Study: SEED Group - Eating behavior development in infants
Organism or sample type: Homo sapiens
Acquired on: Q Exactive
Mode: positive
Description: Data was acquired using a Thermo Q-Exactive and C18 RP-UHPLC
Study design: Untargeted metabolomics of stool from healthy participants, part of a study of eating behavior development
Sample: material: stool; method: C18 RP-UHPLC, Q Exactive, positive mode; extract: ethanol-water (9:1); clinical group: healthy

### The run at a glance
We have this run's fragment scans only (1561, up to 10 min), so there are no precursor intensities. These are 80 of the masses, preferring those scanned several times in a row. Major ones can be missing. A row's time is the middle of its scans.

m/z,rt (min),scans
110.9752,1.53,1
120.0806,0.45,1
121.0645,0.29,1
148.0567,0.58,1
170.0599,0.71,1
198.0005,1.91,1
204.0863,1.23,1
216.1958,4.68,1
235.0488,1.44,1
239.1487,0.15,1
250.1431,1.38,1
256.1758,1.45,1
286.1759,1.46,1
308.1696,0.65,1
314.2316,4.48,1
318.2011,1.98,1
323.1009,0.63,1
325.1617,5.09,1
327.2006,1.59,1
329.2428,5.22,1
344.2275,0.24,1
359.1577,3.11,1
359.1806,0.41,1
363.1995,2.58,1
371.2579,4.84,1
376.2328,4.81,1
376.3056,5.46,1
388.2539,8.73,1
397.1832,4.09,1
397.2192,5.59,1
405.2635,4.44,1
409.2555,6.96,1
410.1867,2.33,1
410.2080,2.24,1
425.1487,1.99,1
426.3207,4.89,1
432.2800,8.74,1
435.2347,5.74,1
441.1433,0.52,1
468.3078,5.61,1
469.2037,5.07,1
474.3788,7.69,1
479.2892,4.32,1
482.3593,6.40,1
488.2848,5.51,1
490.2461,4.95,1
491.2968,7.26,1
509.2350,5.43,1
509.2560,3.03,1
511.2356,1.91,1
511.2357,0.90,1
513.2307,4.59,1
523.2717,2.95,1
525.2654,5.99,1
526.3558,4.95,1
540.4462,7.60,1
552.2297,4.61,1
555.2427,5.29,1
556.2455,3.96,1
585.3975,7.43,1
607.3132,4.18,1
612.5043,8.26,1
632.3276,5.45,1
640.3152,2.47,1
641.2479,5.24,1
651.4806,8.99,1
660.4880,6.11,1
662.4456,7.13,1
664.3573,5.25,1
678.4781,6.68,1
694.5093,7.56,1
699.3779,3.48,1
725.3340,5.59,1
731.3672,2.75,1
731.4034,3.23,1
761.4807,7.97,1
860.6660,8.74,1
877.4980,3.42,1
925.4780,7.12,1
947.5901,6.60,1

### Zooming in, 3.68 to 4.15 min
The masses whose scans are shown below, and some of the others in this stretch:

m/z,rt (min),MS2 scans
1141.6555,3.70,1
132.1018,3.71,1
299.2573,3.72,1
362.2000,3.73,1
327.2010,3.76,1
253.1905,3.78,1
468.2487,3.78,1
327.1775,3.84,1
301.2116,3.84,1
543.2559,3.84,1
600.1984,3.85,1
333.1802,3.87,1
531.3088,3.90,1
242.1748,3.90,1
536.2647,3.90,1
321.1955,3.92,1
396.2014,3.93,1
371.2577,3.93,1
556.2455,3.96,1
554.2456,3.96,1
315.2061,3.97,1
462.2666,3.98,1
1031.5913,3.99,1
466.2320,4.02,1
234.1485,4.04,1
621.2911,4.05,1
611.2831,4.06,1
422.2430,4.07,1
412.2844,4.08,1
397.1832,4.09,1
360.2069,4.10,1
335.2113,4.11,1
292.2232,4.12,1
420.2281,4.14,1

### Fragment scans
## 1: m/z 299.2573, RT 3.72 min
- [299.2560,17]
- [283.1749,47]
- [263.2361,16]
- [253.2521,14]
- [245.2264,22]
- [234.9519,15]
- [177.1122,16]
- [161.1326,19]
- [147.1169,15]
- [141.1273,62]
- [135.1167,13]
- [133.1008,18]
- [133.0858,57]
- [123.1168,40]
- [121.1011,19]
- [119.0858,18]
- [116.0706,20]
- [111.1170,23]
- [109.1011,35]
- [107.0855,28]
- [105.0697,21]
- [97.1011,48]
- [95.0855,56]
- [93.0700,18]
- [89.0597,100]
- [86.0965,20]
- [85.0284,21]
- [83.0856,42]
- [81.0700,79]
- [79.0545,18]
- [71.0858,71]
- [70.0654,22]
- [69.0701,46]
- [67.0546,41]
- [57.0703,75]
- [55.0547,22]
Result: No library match. No formula scored well. Mass differences fit 2 H2O to 263.2361, CH2O2 to 253.2521, 3 H2O to 245.2264. Small ions: 141.1273 C9H17O+, 123.1168 C9H15+, 111.1170 C8H15+, 109.1011 C8H13+, 97.1011 C7H13+, 95.0855 C7H11+, 93.0700 C7H9+, 89.0597 C4H9O2+, 86.0965 C5H12N+, 85.0284 C4H5O2+, 83.0856 C6H11+, 81.0700 C6H9+, 79.0545 C6H7+, 71.0858 C5H11+, 70.0654 C4H8N+, 69.0701 C5H9+, 67.0546 C5H7+, 57.0703 C4H9+, 55.0547 C4H7+. Commonly read as 89.0597 (polyethylene glycol unit), 86.0965 (leucine or isoleucine immonium), 70.0654 (proline immonium), though other structures fit.

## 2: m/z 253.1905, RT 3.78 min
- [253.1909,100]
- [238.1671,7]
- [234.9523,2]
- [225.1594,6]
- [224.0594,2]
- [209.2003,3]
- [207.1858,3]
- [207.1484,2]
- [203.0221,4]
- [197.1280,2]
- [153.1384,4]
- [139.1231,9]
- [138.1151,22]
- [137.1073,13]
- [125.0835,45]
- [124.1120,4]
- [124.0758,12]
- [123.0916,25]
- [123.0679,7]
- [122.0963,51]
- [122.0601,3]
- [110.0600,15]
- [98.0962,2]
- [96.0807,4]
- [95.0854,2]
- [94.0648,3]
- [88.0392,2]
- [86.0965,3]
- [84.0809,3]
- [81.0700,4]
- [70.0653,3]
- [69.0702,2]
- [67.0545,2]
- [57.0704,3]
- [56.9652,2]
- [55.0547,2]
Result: C14H25N2O2+; most likely C14H24N2O2 as [M+H]+. No structure assigned.
Annotated peaks: 253.1909 = precursor; 238.1671 = C13H22N2O2+•; 225.1594 = C12H21N2O2+ loss of C2H4; 209.2003 = C13H25N2+ loss of CO2; 207.1858 = C13H23N2+ loss of CH2O2; 197.1280 = C10H17N2O2+ loss of C4H8; 153.1384 = C9H17N2+; 139.1231 = C8H15N2+; 137.1073 = C8H13N2+; 124.1120 = C8H14N+; 124.0758 = C7H10NO+; 123.0916 = C7H11N2+; 123.0679 = C7H9NO+•; 122.0963 = C8H12N+; 122.0601 = C7H8NO+; 110.0600 = C6H8NO+; 96.0807 = C6H10N+; 94.0648 = C6H8N+; 88.0392 = C3H6NO2+; 86.0965 = C5H12N+; 84.0809 = C5H10N+; 81.0700 = C6H9+; 70.0653 = C4H8N+; 67.0545 = C5H7+; 57.0704 = C4H9+; 55.0547 = C4H7+

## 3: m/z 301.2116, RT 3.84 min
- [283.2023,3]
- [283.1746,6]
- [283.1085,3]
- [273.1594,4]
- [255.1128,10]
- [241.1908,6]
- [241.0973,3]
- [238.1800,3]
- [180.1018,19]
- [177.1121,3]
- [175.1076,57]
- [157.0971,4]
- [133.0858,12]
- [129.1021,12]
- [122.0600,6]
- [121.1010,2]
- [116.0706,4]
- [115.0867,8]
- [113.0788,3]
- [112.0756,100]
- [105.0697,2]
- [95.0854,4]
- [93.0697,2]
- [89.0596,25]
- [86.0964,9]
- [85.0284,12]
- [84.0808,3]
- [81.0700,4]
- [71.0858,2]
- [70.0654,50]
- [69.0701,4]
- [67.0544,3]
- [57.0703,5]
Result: Ion formula probably C15H29N2O4+. The call may need more than this one scan.
Annotated peaks: 241.1908 = C13H25N2O2+ loss of C2H4O2; 175.1076 = C7H15N2O3+; 129.1021 = C6H13N2O+; 122.0600 = C7H8NO+; 116.0706 = C5H10NO2+; 115.0867 = C5H11N2O+; 112.0756 = C6H10NO+; 86.0964 = C5H12N+; 85.0284 = C4H5O2+; 70.0654 = C4H8N+; 57.0703 = C4H9+

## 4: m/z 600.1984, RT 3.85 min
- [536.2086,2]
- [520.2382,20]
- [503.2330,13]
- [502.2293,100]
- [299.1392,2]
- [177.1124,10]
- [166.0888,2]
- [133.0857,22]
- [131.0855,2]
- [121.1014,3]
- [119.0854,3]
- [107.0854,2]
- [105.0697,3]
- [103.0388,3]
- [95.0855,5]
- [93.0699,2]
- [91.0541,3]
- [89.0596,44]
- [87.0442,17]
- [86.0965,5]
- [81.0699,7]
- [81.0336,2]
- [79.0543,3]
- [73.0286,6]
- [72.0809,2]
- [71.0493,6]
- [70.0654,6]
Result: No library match. No formula scored well. Small ions: 89.0596 C4H9O2+, 87.0442 C4H7O2+, 86.0965 C5H12N+, 81.0699 C6H9+, 73.0286 C3H5O2+, 71.0493 C4H7O+, 70.0654 C4H8N+. Commonly read as 89.0596 (polyethylene glycol unit), though other structures fit.

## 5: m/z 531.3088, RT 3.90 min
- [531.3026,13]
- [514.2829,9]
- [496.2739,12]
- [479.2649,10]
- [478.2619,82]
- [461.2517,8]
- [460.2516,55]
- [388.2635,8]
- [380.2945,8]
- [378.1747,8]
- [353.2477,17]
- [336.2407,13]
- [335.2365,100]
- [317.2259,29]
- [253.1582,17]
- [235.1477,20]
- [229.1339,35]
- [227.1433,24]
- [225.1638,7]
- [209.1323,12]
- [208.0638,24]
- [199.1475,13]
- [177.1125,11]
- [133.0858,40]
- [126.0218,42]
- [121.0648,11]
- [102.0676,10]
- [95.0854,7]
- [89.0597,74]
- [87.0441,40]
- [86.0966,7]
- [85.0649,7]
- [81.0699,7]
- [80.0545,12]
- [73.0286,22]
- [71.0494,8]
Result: C26H47N2O7S+; most likely C26H43NO7S as [M+NH4]+. No structure assigned.
Annotated peaks: 514.2829 = C26H44NO7S+ loss of NH3; 496.2739 = C26H42NO6S+ loss of H2O + NH3; 478.2619 = C26H40NO5S+ loss of 2 H2O + NH3; 460.2516 = C26H38NO4S+; 229.1339 = C14H17N2O+; 227.1433 = C16H19O+; 225.1638 = C17H21+; 208.0638 = C7H14NO4S+; 199.1475 = C15H19+; 126.0218 = C2H8NO3S+; 121.0648 = C8H9O+; 95.0854 = C7H11+; 87.0441 = C4H7O2+; 86.0966 = C5H12N+; 85.0649 = C5H9O+; 81.0699 = C6H9+; 73.0286 = C3H5O2+; 71.0494 = C4H7O+
Candidates for C26H43NO7S [M+NH4]+, with the chance of each: 7-oxo-taurodeoxycholate, CC(CCC(=O)NCCS(=O)(=O)O)C1CCC2C3C(=O)CC4CC(O)CCC4(C)C3CC(O)C12C, p=0.45; not listed, p=0.55

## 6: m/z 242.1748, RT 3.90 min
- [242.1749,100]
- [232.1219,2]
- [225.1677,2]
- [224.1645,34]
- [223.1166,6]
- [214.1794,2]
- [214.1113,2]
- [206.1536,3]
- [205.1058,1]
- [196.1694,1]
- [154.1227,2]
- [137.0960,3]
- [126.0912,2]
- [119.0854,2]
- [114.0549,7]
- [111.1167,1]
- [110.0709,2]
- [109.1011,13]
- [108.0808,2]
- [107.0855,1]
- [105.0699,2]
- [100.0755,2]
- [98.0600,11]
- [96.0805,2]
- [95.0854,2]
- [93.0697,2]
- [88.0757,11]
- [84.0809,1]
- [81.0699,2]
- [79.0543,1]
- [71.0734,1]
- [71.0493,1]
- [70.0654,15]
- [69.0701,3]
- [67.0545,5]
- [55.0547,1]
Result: The ion is C13H24NO3+.
Annotated peaks: 242.1749 = precursor; 224.1645 = C13H22NO2+ loss of H2O; 214.1794 = C12H24NO2+ loss of CO; 206.1536 = C13H20NO+ loss of 2 H2O; 154.1227 = C9H16NO+ loss of C4H8O2; 137.0960 = C9H13O+; 126.0912 = C7H12NO+; 119.0854 = C9H11+; 114.0549 = C5H8NO2+; 111.1167 = C8H15+; 109.1011 = C8H13+; 108.0808 = C7H10N+; 105.0699 = C8H9+; 100.0755 = C5H10NO+; 98.0600 = C5H8NO+; 96.0805 = C6H10N+; 95.0854 = C7H11+; 93.0697 = C7H9+; 88.0757 = C4H10NO+; 81.0699 = C6H9+; 71.0493 = C4H7O+; 70.0654 = C4H8N+; 69.0701 = C5H9+; 67.0545 = C5H7+

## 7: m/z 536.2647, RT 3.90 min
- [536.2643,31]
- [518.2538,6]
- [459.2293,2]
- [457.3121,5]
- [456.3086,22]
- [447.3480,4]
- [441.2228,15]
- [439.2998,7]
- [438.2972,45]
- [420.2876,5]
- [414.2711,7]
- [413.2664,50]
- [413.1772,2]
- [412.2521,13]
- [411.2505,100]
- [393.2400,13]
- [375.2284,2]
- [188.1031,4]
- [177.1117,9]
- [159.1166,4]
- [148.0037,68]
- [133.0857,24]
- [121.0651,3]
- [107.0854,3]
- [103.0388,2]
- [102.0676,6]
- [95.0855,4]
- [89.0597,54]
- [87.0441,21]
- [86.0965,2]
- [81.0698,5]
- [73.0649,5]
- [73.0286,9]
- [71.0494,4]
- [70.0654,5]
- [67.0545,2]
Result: Appears at about the same time as scan 5, and together they fit one molecule, C26H43NO7S, as [M+NH4]+ there and [M+Na]+ here. So this ion is probably C26H43NNaO7S+.
Annotated peaks: 536.2643 = precursor; 518.2538 = C26H41NNaO6S+ loss of H2O; 456.3086 = C26H43NNaO4+ loss of SO3; 438.2972 = C26H41NNaO3+ loss of H2O4S; 413.2664 = C24H38NaO4+; 411.2505 = C24H36NaO4+; 95.0855 = C7H11+; 87.0441 = C4H7O2+; 81.0698 = C6H9+; 73.0649 = C4H9O+; 73.0286 = C3H5O2+; 71.0494 = C4H7O+; 70.0654 = C4H8N+

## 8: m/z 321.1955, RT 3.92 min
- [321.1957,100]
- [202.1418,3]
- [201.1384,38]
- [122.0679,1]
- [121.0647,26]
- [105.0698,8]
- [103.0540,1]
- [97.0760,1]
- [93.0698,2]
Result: The ion is C21H25N2O+.
Annotated peaks: 321.1957 = precursor; 201.1384 = C13H17N2+; 121.0647 = C8H9O+; 105.0698 = C8H9+; 93.0698 = C7H9+

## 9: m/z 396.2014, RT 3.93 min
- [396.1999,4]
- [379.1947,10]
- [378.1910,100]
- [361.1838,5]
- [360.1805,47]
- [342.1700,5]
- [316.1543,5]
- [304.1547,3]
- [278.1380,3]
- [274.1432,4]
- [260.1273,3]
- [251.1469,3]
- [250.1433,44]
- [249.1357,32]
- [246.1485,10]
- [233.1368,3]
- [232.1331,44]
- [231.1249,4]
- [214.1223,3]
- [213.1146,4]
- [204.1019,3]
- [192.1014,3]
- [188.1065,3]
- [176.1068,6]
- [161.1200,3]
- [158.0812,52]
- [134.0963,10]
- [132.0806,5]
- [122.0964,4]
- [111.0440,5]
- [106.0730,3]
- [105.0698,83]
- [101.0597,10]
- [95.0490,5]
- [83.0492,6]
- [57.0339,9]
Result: Ion C20H30NO7+; neutral C20H29NO7, RDBE 7; structure open.
Annotated peaks: 396.1999 = precursor; 378.1910 = C20H28NO6+ loss of H2O; 360.1805 = C20H26NO5+ loss of 2 H2O; 342.1700 = C20H24NO4+ loss of 3 H2O; 316.1543 = C18H22NO4+; 250.1433 = C14H20NO3+; 249.1357 = C14H19NO3+•; 246.1485 = C15H20NO2+; 232.1331 = C14H18NO2+; 176.1068 = C11H14NO+; 158.0812 = C7H12NO3+; 134.0963 = C9H12N+; 132.0806 = C9H10N+; 111.0440 = C6H7O2+; 105.0698 = C8H9+; 101.0597 = C5H9O2+; 95.0490 = C6H7O+; 83.0492 = C5H7O+; 57.0339 = C3H5O+

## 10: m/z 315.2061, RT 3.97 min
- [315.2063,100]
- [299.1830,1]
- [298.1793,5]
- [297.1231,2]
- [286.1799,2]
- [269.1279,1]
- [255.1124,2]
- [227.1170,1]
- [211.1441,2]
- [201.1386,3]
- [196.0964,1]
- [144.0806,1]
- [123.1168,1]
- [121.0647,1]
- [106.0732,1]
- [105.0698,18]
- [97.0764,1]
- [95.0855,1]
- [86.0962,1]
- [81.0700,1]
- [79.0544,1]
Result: The ion is C19H27N2O2+.
Annotated peaks: 315.2063 = precursor; 298.1793 = C19H24NO2+ loss of NH3; 286.1799 = C18H24NO2+ loss of CH3N; 211.1441 = C11H19N2O2+; 201.1386 = C13H17N2+; 144.0806 = C10H10N+; 105.0698 = C8H9+; 79.0544 = C6H7+

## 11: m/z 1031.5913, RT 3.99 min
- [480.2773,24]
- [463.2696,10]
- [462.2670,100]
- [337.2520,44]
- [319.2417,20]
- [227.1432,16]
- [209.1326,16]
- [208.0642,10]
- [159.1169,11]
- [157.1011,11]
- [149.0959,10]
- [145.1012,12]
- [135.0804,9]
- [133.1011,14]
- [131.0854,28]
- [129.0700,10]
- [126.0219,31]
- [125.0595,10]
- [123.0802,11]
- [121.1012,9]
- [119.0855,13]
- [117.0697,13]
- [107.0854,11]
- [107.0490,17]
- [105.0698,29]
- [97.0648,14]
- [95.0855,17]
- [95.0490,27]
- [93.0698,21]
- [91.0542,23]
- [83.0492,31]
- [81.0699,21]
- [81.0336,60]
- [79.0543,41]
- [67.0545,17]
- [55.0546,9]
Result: The ion is C52H91N2O14S2+.
Annotated peaks: 462.2670 = C26H40NO4S+; 227.1432 = C16H19O+; 208.0642 = C7H14NO4S+; 159.1169 = C12H15+; 157.1011 = C12H13+; 149.0959 = C10H13O+; 145.1012 = C11H13+; 135.0804 = C9H11O+; 131.0854 = C10H11+; 129.0700 = C10H9+; 126.0219 = C2H8NO3S+; 125.0595 = C7H9O2+; 123.0802 = C8H11O+; 121.1012 = C9H13+; 119.0855 = C9H11+; 117.0697 = C9H9+; 107.0854 = C8H11+; 107.0490 = C7H7O+; 105.0698 = C8H9+; 97.0648 = C6H9O+; 95.0855 = C7H11+; 95.0490 = C6H7O+; 93.0698 = C7H9+; 91.0542 = C7H7+; 83.0492 = C5H7O+; 81.0699 = C6H9+; 81.0336 = C5H5O+; 79.0543 = C6H7+; 67.0545 = C5H7+; 55.0546 = C4H7+
Candidates for C26H45NO7S [2M+H]+, with the chance of each: Taurocholic acid, CC(CCC(=O)NCCS(=O)(=O)O)C1CCC2C3C(O)CC4CC(O)CCC4(C)C3CC(O)C12C, p=0.19; CC(CCC(=O)NCCS(=O)(=O)O)C1CCC2C3(O)CCC4CC(O)CCC4(C)C3CC(O)C12C, p=0.05; not listed, p=0.76

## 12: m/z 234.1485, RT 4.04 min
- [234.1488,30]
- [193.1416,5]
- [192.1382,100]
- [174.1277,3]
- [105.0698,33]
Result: The ion is C14H20NO2+.
Annotated peaks: 234.1488 = precursor; 192.1382 = C12H18NO+ loss of C2H2O; 105.0698 = C8H9+

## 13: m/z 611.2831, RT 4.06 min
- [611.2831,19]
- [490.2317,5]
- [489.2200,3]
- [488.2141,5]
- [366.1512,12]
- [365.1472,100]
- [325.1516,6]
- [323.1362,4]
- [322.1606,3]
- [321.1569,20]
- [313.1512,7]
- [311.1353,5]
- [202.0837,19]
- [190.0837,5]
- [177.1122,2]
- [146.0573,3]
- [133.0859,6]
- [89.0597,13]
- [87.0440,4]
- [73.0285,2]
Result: C33H40N4NaO6+; most likely C33H40N4O6 as [M+Na]+. No structure assigned.
Annotated peaks: 611.2831 = precursor; 488.2141 = C26H31N3NaO5+; 365.1472 = C19H22N2NaO4+; 202.0837 = C10H13NNaO2+; 190.0837 = C9H13NNaO2+
Candidates for C33H40N4O6 [M+Na]+, with the chance of each: C=CC1=C(C)C(Cc2[nH]c(Cc3[nH]c(CC4NC(=O)C(C)=C4C=C)c(C)c3CCC(=O)O)c(CCC(=O)O)c2C)NC1=O, p=0.46; C=CC1=C(C)C(Cc2[nH]c(Cc3[nH]c(CC4NC(=O)C(C=C)=C4C)c(C)c3CCC(=O)O)c(CCC(=O)O)c2C)NC1=O (in silico), p=0.04; not listed, p=0.50

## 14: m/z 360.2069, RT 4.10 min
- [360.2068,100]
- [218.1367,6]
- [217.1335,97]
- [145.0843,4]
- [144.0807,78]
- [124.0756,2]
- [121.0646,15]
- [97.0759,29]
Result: The ion is C23H26N3O+.
Annotated peaks: 360.2068 = precursor; 217.1335 = C13H17N2O+; 144.0807 = C10H10N+; 121.0646 = C8H9O+; 97.0759 = C5H9N2+

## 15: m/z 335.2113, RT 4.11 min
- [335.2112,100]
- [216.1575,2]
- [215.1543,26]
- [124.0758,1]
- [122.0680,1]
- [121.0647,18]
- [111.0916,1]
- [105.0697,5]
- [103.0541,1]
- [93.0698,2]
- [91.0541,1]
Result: C22H27N2O+; most likely C22H26N2O as [M+H]+. No structure assigned.
Annotated peaks: 335.2112 = precursor; 215.1543 = C14H19N2+; 121.0647 = C8H9O+; 105.0697 = C8H9+; 93.0698 = C7H9+

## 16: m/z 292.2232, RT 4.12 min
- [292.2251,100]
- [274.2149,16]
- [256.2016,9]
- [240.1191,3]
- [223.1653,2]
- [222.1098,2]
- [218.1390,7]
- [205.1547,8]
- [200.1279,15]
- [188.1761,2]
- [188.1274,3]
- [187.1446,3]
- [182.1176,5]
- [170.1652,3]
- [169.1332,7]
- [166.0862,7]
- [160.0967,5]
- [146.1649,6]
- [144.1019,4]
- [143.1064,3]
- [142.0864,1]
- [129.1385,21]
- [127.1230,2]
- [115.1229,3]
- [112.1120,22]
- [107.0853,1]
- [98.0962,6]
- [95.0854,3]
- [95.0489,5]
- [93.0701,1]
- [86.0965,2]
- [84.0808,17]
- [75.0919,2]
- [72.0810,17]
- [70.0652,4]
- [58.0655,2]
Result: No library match. Candidate ion formulas, none certain: C13H30N3O4+, score 0.63. The first would be C13H29N3O4 as [M+H]+. Under C13H30N3O4+: assigned ions: 256.2016 C13H26N3O2+, 223.1653 C9H23N2O4+, 218.1390 C10H20NO4+, 205.1547 C9H21N2O3+, 200.1279 C10H18NO3+, 188.1761 C9H22N3O+, 188.1274 C9H18NO3+, 187.1446 C9H19N2O2+, 182.1176 C10H16NO2+, 170.1652 C9H20N3+, 160.0967 C7H14NO3+, 146.1649 C7H20N3+, 144.1019 C7H14NO2+, 143.1064 C8H15O2+, 142.0864 C7H12NO2+, 129.1385 C7H17N2+, 127.1230 C7H15N2+, 115.1229 C6H15N2+, 112.1120 C7H14N+, 107.0853 C8H11+, 98.0962 C6H12N+, 95.0854 C7H11+, 95.0489 C6H7O+, 93.0701 C7H9+, 86.0965 C5H12N+, 84.0808 C5H10N+, 75.0919 C3H11N2+, 72.0810 C4H10N+, 70.0652 C4H8N+, 58.0655 C3H8N+. Mass differences fit 2 H2O to 256.2016, C6H10O4 to 146.1649.

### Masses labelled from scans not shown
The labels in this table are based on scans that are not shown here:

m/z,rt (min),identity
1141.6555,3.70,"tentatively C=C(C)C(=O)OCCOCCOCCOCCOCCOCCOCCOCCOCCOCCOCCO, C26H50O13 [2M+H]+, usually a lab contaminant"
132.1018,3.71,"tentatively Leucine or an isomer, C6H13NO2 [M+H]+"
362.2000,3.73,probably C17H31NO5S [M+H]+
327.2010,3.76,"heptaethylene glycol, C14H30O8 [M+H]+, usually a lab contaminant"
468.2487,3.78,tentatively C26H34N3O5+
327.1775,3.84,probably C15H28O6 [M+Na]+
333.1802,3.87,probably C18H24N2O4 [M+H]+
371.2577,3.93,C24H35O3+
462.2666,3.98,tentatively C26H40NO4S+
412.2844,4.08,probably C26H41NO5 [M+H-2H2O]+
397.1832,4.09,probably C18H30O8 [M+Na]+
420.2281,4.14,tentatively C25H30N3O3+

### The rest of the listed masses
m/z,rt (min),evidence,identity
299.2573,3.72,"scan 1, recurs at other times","unlabelled (perhaps background, or a peak's tail)"
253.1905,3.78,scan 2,probably C14H24N2O2 [M+H]+
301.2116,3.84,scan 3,tentatively C15H29N2O4+
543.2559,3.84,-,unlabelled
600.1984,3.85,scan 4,unlabelled
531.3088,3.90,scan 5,probably C26H43NO7S [M+NH4]+
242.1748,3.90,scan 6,C13H24NO3+
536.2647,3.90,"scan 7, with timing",probably [M+Na]+ of the molecule that gives 531.3088 (C26H43NO7S)
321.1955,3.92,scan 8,C21H25N2O+
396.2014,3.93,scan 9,C20H30NO7+
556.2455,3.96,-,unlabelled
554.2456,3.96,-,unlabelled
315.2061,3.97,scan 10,C19H27N2O2+
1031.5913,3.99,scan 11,C52H91N2O14S2+
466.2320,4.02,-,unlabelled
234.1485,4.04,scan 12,C14H20NO2+
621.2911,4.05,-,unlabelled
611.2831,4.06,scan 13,probably C33H40N4O6 [M+Na]+
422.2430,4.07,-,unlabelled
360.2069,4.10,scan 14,C23H26N3O+
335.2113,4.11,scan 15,probably C22H26N2O [M+H]+
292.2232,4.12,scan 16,unlabelled

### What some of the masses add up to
- At 3.90 min, 2 masses probably come from one molecule, C26H43NO7S: 531.3088 [M+NH4]+ and 536.2647 [M+Na]+.